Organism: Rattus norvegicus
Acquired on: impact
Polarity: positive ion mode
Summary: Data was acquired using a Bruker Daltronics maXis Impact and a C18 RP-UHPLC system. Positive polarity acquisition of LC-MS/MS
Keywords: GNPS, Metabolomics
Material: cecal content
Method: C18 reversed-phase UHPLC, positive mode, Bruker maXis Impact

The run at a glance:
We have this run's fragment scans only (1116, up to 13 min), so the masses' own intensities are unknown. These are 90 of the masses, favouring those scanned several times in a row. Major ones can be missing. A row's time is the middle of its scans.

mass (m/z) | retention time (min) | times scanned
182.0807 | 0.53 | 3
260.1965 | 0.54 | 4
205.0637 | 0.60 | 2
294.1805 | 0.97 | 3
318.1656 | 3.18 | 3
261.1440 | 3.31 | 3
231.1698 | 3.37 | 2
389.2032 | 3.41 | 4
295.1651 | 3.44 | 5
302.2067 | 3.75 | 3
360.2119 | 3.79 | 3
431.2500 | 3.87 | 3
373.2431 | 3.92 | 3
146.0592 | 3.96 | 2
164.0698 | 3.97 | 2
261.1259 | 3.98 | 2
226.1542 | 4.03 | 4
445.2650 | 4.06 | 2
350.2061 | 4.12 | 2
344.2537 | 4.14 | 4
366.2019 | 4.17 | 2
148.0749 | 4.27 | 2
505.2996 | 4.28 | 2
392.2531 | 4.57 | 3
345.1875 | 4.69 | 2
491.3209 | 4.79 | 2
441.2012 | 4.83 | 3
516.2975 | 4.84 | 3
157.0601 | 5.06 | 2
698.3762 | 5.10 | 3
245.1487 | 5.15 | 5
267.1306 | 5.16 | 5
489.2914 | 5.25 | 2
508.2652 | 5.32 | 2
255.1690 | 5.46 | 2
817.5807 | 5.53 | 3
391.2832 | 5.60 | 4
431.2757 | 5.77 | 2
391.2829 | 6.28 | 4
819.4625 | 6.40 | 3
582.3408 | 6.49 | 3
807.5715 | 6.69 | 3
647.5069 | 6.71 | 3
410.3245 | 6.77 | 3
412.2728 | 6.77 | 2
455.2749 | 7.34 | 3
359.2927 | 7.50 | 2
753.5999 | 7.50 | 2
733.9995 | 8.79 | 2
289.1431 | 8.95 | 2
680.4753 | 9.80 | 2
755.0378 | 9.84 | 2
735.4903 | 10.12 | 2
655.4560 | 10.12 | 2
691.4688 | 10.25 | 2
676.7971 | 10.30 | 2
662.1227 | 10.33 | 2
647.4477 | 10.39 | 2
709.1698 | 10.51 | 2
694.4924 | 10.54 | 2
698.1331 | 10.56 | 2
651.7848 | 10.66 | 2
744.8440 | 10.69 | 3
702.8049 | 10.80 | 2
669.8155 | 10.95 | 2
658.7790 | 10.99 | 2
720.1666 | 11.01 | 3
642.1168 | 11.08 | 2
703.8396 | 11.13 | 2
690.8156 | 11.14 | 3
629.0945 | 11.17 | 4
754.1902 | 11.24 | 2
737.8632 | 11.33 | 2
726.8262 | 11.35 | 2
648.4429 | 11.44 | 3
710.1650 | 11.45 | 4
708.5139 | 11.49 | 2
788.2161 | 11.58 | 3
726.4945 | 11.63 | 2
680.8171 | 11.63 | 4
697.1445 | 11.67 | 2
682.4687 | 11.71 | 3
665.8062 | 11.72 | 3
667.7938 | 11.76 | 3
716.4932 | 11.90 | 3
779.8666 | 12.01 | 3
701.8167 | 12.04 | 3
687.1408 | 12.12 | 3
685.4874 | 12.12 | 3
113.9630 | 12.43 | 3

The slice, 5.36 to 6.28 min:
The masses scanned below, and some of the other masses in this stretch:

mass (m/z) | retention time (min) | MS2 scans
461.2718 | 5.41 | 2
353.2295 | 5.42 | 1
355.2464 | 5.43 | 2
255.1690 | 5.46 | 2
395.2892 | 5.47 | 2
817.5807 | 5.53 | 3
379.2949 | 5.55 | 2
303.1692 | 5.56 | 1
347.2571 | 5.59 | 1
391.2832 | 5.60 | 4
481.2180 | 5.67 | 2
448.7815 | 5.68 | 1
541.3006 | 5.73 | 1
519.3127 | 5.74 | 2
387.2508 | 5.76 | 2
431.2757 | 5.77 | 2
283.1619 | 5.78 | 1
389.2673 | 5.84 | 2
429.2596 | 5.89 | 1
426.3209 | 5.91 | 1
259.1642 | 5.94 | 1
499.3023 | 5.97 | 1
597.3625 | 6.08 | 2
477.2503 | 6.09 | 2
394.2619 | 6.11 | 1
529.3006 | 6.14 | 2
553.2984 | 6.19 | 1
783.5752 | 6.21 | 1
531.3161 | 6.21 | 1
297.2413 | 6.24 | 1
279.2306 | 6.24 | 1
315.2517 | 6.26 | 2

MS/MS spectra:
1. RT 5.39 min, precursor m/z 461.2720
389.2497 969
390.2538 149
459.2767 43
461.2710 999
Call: Likely formula C21H42O9 ([M+Na]+, ion C21H42NaO9+).
Chance of each structure for C21H42O9 [M+Na]+: CC(O)COC(C)COC(C)COC(C)COC(C)COC(C)COCCC(=O)O, p=0.24; CC(O)COC(C)COC(C)COC(C)COC(C)COC(C)COC(C)C(=O)O (in silico), p=0.11; not listed, p=0.65

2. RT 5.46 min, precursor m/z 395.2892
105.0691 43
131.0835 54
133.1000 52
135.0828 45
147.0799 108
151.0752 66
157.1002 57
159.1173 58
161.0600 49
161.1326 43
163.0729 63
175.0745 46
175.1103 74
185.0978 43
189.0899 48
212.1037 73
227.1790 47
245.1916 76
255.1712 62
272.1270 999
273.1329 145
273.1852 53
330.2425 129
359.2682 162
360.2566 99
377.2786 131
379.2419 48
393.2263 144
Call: Best ion formula, uncertain: C22H39N2O4+. The call may need more than this one scan. Much of the strong signal is not assigned to this ion.

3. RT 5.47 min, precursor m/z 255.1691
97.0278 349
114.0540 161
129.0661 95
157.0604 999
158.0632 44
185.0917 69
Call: Likely formula C13H22N2O3 ([M+H]+, ion C13H23N2O3+). Likely class: Diazines.
Peaks: m/z 185.0917 C8H13N2O3+ (loss of C5H10); m/z 157.0604 C6H9N2O3+ (loss of C7H14); m/z 129.0661 C5H9N2O2+; m/z 114.0540 C5H8NO2+; m/z 97.0278 C5H5O2+
Chance of each structure for C13H22N2O3 [M+H]+: 1,5-diethyl-5-pentan-2-yl-1,3-diazinane-2,4,6-trione, CCCC(C)C1(CC)C(=O)NC(=O)N(CC)C1=O, p=0.13; 5,5-diethyl-1-pentan-3-yl-1,3-diazinane-2,4,6-trione, CCC(CC)N1C(=O)NC(=O)C(CC)(CC)C1=O, p=0.04; not listed, p=0.83

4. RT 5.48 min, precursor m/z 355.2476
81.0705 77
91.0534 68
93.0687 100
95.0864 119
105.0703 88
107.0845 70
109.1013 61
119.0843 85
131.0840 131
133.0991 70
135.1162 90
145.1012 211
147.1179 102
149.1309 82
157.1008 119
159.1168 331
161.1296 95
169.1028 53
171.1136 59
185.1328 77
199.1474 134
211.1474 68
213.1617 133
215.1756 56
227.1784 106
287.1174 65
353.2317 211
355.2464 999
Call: Best ion formula, uncertain: C20H35O5+. A better scan would help confirm this.
Peaks: m/z 355.2464 C20H35O5+ precursor; m/z 227.1784 C17H23+; m/z 185.1328 C14H17+; m/z 159.1168 C12H15+; m/z 157.1008 C12H13+; m/z 149.1309 C11H17+; m/z 145.1012 C11H13+; m/z 135.1162 C10H15+; m/z 131.0840 C10H11+; m/z 119.0843 C9H11+; m/z 109.1013 C8H13+; m/z 107.0845 C8H11+; m/z 105.0703 C8H9+; m/z 93.0687 C7H9+; m/z 91.0534 C7H7+; m/z 81.0705 C6H9+

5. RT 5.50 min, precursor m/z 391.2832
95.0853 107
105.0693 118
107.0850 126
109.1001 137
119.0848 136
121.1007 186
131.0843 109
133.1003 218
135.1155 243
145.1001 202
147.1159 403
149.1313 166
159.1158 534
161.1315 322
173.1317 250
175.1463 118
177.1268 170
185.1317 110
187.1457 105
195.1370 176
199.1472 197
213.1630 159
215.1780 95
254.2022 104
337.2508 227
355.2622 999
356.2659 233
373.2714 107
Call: Likely formula C24H38O4 ([M+H]+, ion C24H39O4+).
Peaks: m/z 373.2714 C24H37O3+ (loss of H2O); m/z 355.2622 C24H35O2+ (loss of 2 H2O); m/z 337.2508 C24H33O+ (loss of 3 H2O); m/z 254.2022 C19H26+•; m/z 215.1780 C16H23+; m/z 213.1630 C16H21+; m/z 199.1472 C15H19+; m/z 195.1370 C12H19O2+; m/z 185.1317 C14H17+; m/z 177.1268 C12H17O+; m/z 175.1463 C13H19+; m/z 173.1317 C13H17+; m/z 161.1315 C12H17+; m/z 159.1158 C12H15+; m/z 149.1313 C11H17+; m/z 147.1159 C11H15+; m/z 145.1001 C11H13+; m/z 135.1155 C10H15+; m/z 133.1003 C10H13+; m/z 131.0843 C10H11+; m/z 121.1007 C9H13+; m/z 119.0848 C9H11+; m/z 109.1001 C8H13+; m/z 107.0850 C8H11+; m/z 105.0693 C8H9+; m/z 95.0853 C7H11+
Chance of each structure: CC(CCC(=O)O)C1CCC2C3CC(=O)C4CC(O)CCC4(C)C3CCC12C as [M+H]+, p=0.16; 3beta,7beta-Dihydroxychol-5-en-24-oic Acid, CC(CCC(=O)O)C1CCC2C3C(O)C=C4CC(O)CCC4(C)C3CCC12C as [M+H]+, p=0.06; Muricholic acid, CC(CCC(=O)O)C1CCC2C3C(O)C(O)C4CC(O)CCC4(C)C3CCC12C as [M+H-H2O]+, p=0.04; 12alpha-hydroxy-3-oxo-5beta-cholan-24-oate, CC(CCC(=O)O)C1CCC2C3CCC4CC(=O)CCC4(C)C3CC(O)C12C as [M+H]+, p=0.04; not listed, p=0.70

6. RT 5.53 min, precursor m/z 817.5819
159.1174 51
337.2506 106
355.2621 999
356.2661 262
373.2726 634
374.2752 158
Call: Composition C48H81O10+; not identified further.
Peaks: m/z 373.2726 C24H37O3+; m/z 355.2621 C24H35O2+; m/z 337.2506 C24H33O+

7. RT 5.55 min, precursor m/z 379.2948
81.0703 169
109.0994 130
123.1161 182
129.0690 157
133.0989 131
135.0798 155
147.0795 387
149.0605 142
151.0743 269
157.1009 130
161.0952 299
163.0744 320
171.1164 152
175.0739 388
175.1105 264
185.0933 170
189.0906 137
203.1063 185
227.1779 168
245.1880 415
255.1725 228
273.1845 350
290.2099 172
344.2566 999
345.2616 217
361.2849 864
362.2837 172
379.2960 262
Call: Best ion formula, uncertain: C22H39N2O3+.
Peaks: m/z 379.2960 C22H39N2O3+ precursor; m/z 361.2849 C22H37N2O2+ (loss of H2O); m/z 344.2566 C22H34NO2+ (loss of H2O + NH3); m/z 290.2099 C18H28NO2+ (loss of C4H11NO); m/z 245.1880 C17H25O+; m/z 203.1063 C13H15O2+; m/z 189.0906 C12H13O2+; m/z 175.1105 C12H15O+; m/z 175.0739 C11H11O2+; m/z 171.1164 C13H15+; m/z 163.0744 C10H11O2+; m/z 161.0952 C11H13O+; m/z 157.1009 C12H13+; m/z 151.0743 C9H11O2+; m/z 147.0795 C10H11O+; m/z 135.0798 C9H11O+; m/z 129.0690 C10H9+; m/z 123.1161 C9H15+; m/z 81.0703 C6H9+

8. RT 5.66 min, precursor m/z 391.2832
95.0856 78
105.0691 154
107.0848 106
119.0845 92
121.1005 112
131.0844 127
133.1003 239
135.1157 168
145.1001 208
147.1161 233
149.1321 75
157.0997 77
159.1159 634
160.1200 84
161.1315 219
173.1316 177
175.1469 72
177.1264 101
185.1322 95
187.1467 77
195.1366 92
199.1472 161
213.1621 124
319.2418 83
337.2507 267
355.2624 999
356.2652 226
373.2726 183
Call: Composition C24H39O4+; not identified further. Likely class: Steroids and steroid derivatives.
Peaks: m/z 373.2726 C24H37O3+ (loss of H2O); m/z 355.2624 C24H35O2+ (loss of 2 H2O); m/z 337.2507 C24H33O+ (loss of 3 H2O); m/z 319.2418 C24H31+; m/z 213.1621 C16H21+; m/z 199.1472 C15H19+; m/z 195.1366 C12H19O2+; m/z 187.1467 C14H19+; m/z 185.1322 C14H17+; m/z 177.1264 C12H17O+; m/z 175.1469 C13H19+; m/z 173.1316 C13H17+; m/z 161.1315 C12H17+; m/z 159.1159 C12H15+; m/z 157.0997 C12H13+; m/z 149.1321 C11H17+; m/z 147.1161 C11H15+; m/z 145.1001 C11H13+; m/z 135.1157 C10H15+; m/z 133.1003 C10H13+; m/z 131.0844 C10H11+; m/z 121.1005 C9H13+; m/z 119.0845 C9H11+; m/z 107.0848 C8H11+; m/z 105.0691 C8H9+; m/z 95.0856 C7H11+

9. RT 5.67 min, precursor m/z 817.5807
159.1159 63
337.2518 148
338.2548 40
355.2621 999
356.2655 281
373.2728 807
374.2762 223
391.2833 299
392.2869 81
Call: Composition C48H81O10+; not identified further. Likely class: Steroids and steroid derivatives.
Peaks: m/z 391.2833 C24H39O4+; m/z 373.2728 C24H37O3+; m/z 355.2621 C24H35O2+; m/z 337.2518 C24H33O+; m/z 159.1159 C12H15+

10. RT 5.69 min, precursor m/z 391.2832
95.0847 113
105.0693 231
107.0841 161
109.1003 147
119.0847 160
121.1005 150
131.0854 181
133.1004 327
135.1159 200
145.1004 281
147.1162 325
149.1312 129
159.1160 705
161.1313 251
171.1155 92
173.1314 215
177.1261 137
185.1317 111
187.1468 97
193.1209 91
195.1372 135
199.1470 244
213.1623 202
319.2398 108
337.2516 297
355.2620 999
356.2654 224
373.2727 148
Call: Composition C24H39O4+; not identified further. Likely class: Steroids and steroid derivatives.
Peaks: m/z 373.2727 C24H37O3+ (loss of H2O); m/z 355.2620 C24H35O2+ (loss of 2 H2O); m/z 337.2516 C24H33O+ (loss of 3 H2O); m/z 319.2398 C24H31+; m/z 213.1623 C16H21+; m/z 199.1470 C15H19+; m/z 195.1372 C12H19O2+; m/z 193.1209 C12H17O2+; m/z 187.1468 C14H19+; m/z 185.1317 C14H17+; m/z 177.1261 C12H17O+; m/z 173.1314 C13H17+; m/z 171.1155 C13H15+; m/z 161.1313 C12H17+; m/z 159.1160 C12H15+; m/z 149.1312 C11H17+; m/z 147.1162 C11H15+; m/z 145.1004 C11H13+; m/z 135.1159 C10H15+; m/z 133.1004 C10H13+; m/z 131.0854 C10H11+; m/z 121.1005 C9H13+; m/z 119.0847 C9H11+; m/z 109.1003 C8H13+; m/z 107.0841 C8H11+; m/z 105.0693 C8H9+; m/z 95.0847 C7H11+

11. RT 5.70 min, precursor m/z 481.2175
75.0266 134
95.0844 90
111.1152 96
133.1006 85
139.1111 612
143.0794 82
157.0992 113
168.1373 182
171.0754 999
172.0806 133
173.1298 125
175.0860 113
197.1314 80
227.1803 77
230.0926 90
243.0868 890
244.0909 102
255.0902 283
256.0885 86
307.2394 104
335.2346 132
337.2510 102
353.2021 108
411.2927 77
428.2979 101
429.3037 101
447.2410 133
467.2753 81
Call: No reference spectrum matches. No formula scored well. Low-mass fragments fit 171.0754 C7H11N2O3+, 133.1006 C10H13+, 95.0844 C7H11+.

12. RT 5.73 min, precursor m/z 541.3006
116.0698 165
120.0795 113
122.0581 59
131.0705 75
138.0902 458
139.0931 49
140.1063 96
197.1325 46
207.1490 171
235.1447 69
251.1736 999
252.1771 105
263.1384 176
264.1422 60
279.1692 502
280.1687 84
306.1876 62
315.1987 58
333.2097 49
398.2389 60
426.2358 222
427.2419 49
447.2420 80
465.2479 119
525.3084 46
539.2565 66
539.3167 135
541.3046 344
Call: Best ion formula, uncertain: C29H41N4O6+. A better scan would help confirm this.
Peaks: m/z 541.3046 C29H41N4O6+ precursor; m/z 465.2479 C26H33N4O4+ (loss of C3H8O2); m/z 426.2358 C24H32N3O4+; m/z 333.2097 C14H29N4O5+; m/z 280.1687 C19H22NO+; m/z 279.1692 C15H23N2O3+; m/z 263.1384 C14H19N2O3+; m/z 251.1736 C14H23N2O2+; m/z 207.1490 C12H19N2O+; m/z 197.1325 C15H17+; m/z 140.1063 C8H14NO+; m/z 138.0902 C8H12NO+; m/z 131.0705 C6H11O3+; m/z 120.0795 C8H10N+; m/z 116.0698 C5H10NO2+

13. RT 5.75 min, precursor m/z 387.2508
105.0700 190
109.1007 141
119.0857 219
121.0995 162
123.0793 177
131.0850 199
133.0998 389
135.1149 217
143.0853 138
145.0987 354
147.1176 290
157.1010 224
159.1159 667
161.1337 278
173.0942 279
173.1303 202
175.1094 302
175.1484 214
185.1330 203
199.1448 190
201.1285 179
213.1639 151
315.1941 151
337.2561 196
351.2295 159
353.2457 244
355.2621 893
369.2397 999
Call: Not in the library, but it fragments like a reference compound (CC(CCC(=O)O)C1CCC2C3C(O)CC4CC(=O)CCC4(C)C3CCC12C) offset by -4.0313 = -H4. That gives C24H34O4 ([M+H]+). The link is tentative.
Peaks: m/z 369.2397 C24H33O3+ (loss of H2O); m/z 351.2295 C24H31O2+ (loss of 2 H2O); m/z 213.1639 C16H21+; m/z 175.1484 C13H19+; m/z 173.0942 C12H13O+; m/z 159.1159 C12H15+; m/z 157.1010 C12H13+; m/z 143.0853 C11H11+; m/z 133.0998 C10H13+; m/z 131.0850 C10H11+; m/z 119.0857 C9H11+; m/z 109.1007 C8H13+; m/z 105.0700 C8H9+

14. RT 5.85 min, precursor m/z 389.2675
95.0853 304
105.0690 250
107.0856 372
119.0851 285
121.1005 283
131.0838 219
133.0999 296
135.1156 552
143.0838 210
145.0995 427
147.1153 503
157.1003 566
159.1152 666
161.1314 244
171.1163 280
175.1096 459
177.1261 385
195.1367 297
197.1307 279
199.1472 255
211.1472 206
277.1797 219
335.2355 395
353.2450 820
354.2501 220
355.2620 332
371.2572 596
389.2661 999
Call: Composition C24H37O4+; not identified further. Likely class: Steroids and steroid derivatives.
Peaks: m/z 389.2661 C24H37O4+ precursor; m/z 371.2572 C24H35O3+ (loss of H2O); m/z 353.2450 C24H33O2+ (loss of 2 H2O); m/z 335.2355 C24H31O+ (loss of 3 H2O); m/z 277.1797 C17H25O3+; m/z 211.1472 C16H19+; m/z 199.1472 C15H19+; m/z 197.1307 C15H17+; m/z 195.1367 C12H19O2+; m/z 177.1261 C12H17O+; m/z 171.1163 C13H15+; m/z 161.1314 C12H17+; m/z 159.1152 C12H15+; m/z 157.1003 C12H13+; m/z 147.1153 C11H15+; m/z 145.0995 C11H13+; m/z 143.0838 C11H11+; m/z 135.1156 C10H15+; m/z 133.0999 C10H13+; m/z 121.1005 C9H13+; m/z 119.0851 C9H11+; m/z 107.0856 C8H11+; m/z 105.0690 C8H9+; m/z 95.0853 C7H11+

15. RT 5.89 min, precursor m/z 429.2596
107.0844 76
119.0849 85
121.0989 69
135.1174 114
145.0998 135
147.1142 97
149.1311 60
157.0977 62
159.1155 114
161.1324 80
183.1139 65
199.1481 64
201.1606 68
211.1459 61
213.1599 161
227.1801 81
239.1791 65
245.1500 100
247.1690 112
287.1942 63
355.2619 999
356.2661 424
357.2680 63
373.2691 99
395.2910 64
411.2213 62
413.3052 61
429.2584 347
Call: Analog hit: 3a,4b,7a-trihydroxy-5b-cholanoic acid | CC(CCC(=O)O)C1CCC2C3C(O)CC4C(O)C(O)CCC4(C)C3CCC12C | [M+Na]+ | delta -2.0157 | -H2. So [M+Na]+ of C24H38O5. The scaffold is a hypothesis.
Peaks: m/z 429.2584 C24H38NaO5+ precursor; m/z 373.2691 C22H38NaO3+ (loss of C2O2); m/z 355.2619 C24H35O2+; m/z 247.1690 C16H23O2+; m/z 245.1500 C14H22NaO2+; m/z 239.1791 C18H23+; m/z 199.1481 C15H19+; m/z 161.1324 C12H17+; m/z 159.1155 C12H15+; m/z 145.0998 C11H13+; m/z 119.0849 C9H11+; m/z 107.0844 C8H11+

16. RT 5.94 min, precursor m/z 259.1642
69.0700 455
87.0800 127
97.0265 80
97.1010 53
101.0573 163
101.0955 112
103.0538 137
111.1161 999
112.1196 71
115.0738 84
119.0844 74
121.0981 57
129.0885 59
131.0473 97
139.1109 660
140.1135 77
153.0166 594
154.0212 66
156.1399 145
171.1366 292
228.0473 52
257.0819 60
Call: Likely formula C12H22N2O4 ([M+H]+, ion C12H23N2O4+).
Peaks: m/z 171.1366 C10H19O2+ (loss of C2H4N2O2); m/z 139.1109 C9H15O+; m/z 119.0844 C9H11+; m/z 115.0738 C6H11O2+; m/z 111.1161 C8H15+; m/z 103.0538 C8H7+; m/z 101.0955 C6H13O+; m/z 97.1010 C7H13+; m/z 87.0800 C5H11O+; m/z 69.0700 C5H9+

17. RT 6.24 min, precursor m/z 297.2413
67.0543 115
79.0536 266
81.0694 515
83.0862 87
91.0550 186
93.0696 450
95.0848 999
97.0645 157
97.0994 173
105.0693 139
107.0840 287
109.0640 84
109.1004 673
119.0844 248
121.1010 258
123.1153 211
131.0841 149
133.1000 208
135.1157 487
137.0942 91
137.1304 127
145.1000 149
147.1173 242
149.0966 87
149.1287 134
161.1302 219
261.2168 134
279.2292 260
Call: Composition C18H33O3+; not identified further.
Peaks: m/z 279.2292 C18H31O2+ (loss of H2O); m/z 145.1000 C11H13+; m/z 135.1157 C10H15+; m/z 133.1000 C10H13+; m/z 131.0841 C10H11+; m/z 123.1153 C9H15+; m/z 121.1010 C9H13+; m/z 119.0844 C9H11+; m/z 109.1004 C8H13+; m/z 109.0640 C7H9O+; m/z 105.0693 C8H9+; m/z 97.0645 C6H9O+; m/z 95.0848 C7H11+; m/z 93.0696 C7H9+; m/z 81.0694 C6H9+; m/z 79.0536 C6H7+; m/z 67.0543 C5H7+

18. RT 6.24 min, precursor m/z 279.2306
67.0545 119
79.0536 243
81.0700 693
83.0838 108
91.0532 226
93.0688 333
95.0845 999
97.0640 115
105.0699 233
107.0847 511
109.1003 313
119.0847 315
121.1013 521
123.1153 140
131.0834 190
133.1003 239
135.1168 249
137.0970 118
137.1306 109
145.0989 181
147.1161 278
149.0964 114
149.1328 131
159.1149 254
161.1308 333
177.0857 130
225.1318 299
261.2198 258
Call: Composition C18H31O2+; not identified further.
Peaks: m/z 261.2198 C18H29O+ (loss of H2O); m/z 161.1308 C12H17+; m/z 149.1328 C11H17+; m/z 149.0964 C10H13O+; m/z 147.1161 C11H15+; m/z 135.1168 C10H15+; m/z 133.1003 C10H13+; m/z 123.1153 C9H15+; m/z 121.1013 C9H13+; m/z 119.0847 C9H11+; m/z 109.1003 C8H13+; m/z 107.0847 C8H11+; m/z 105.0699 C8H9+; m/z 97.0640 C6H9O+; m/z 95.0845 C7H11+; m/z 93.0688 C7H9+; m/z 91.0532 C7H7+; m/z 81.0700 C6H9+; m/z 79.0536 C6H7+; m/z 67.0545 C5H7+

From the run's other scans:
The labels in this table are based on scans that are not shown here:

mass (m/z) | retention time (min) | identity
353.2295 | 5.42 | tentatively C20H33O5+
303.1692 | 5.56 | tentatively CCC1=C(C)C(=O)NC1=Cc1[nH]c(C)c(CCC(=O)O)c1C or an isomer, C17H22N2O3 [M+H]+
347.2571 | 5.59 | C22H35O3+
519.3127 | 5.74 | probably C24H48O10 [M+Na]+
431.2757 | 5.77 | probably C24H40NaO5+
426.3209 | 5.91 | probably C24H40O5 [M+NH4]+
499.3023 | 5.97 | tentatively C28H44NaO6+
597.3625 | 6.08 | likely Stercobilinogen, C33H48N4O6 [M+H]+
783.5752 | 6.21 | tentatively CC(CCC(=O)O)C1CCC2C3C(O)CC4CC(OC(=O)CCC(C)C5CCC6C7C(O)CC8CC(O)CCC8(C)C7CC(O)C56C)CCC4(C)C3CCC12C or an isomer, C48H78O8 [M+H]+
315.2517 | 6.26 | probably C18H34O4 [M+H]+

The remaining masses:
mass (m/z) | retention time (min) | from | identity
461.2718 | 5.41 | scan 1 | probably C21H42O9 [M+Na]+
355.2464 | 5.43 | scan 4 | tentatively C20H35O5+
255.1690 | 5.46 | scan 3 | probably C13H22N2O3 [M+H]+
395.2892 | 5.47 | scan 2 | tentatively C22H39N2O4+ (the spectrum may be mixed)
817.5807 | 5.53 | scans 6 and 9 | C48H81O10+
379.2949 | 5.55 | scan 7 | tentatively C22H39N2O3+
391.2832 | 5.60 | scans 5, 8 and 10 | probably C24H38O4 [M+H]+
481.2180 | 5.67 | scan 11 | not assigned
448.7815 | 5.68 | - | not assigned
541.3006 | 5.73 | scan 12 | tentatively C29H41N4O6+
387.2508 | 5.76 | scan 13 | probably C24H34O4 [M+H]+
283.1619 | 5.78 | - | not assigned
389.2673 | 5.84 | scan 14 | C24H37O4+
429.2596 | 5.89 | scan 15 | probably C24H38O5 [M+Na]+
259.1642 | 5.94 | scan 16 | probably C12H22N2O4 [M+H]+
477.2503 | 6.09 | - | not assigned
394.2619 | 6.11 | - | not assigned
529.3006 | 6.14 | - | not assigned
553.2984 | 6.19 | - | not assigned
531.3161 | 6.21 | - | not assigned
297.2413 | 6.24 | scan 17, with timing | probably [M+H-H2O]+ of the molecule that gives 315.2517 (C18H34O4)
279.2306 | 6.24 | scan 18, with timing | probably [M+H-2H2O]+ of the molecule that gives 315.2517 (C18H34O4)

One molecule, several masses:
- At 6.26 min, 3 masses probably come from one molecule, C18H34O4: 315.2517 [M+H]+, 297.2413 [M+H-H2O]+ and 279.2306 [M+H-2H2O]+.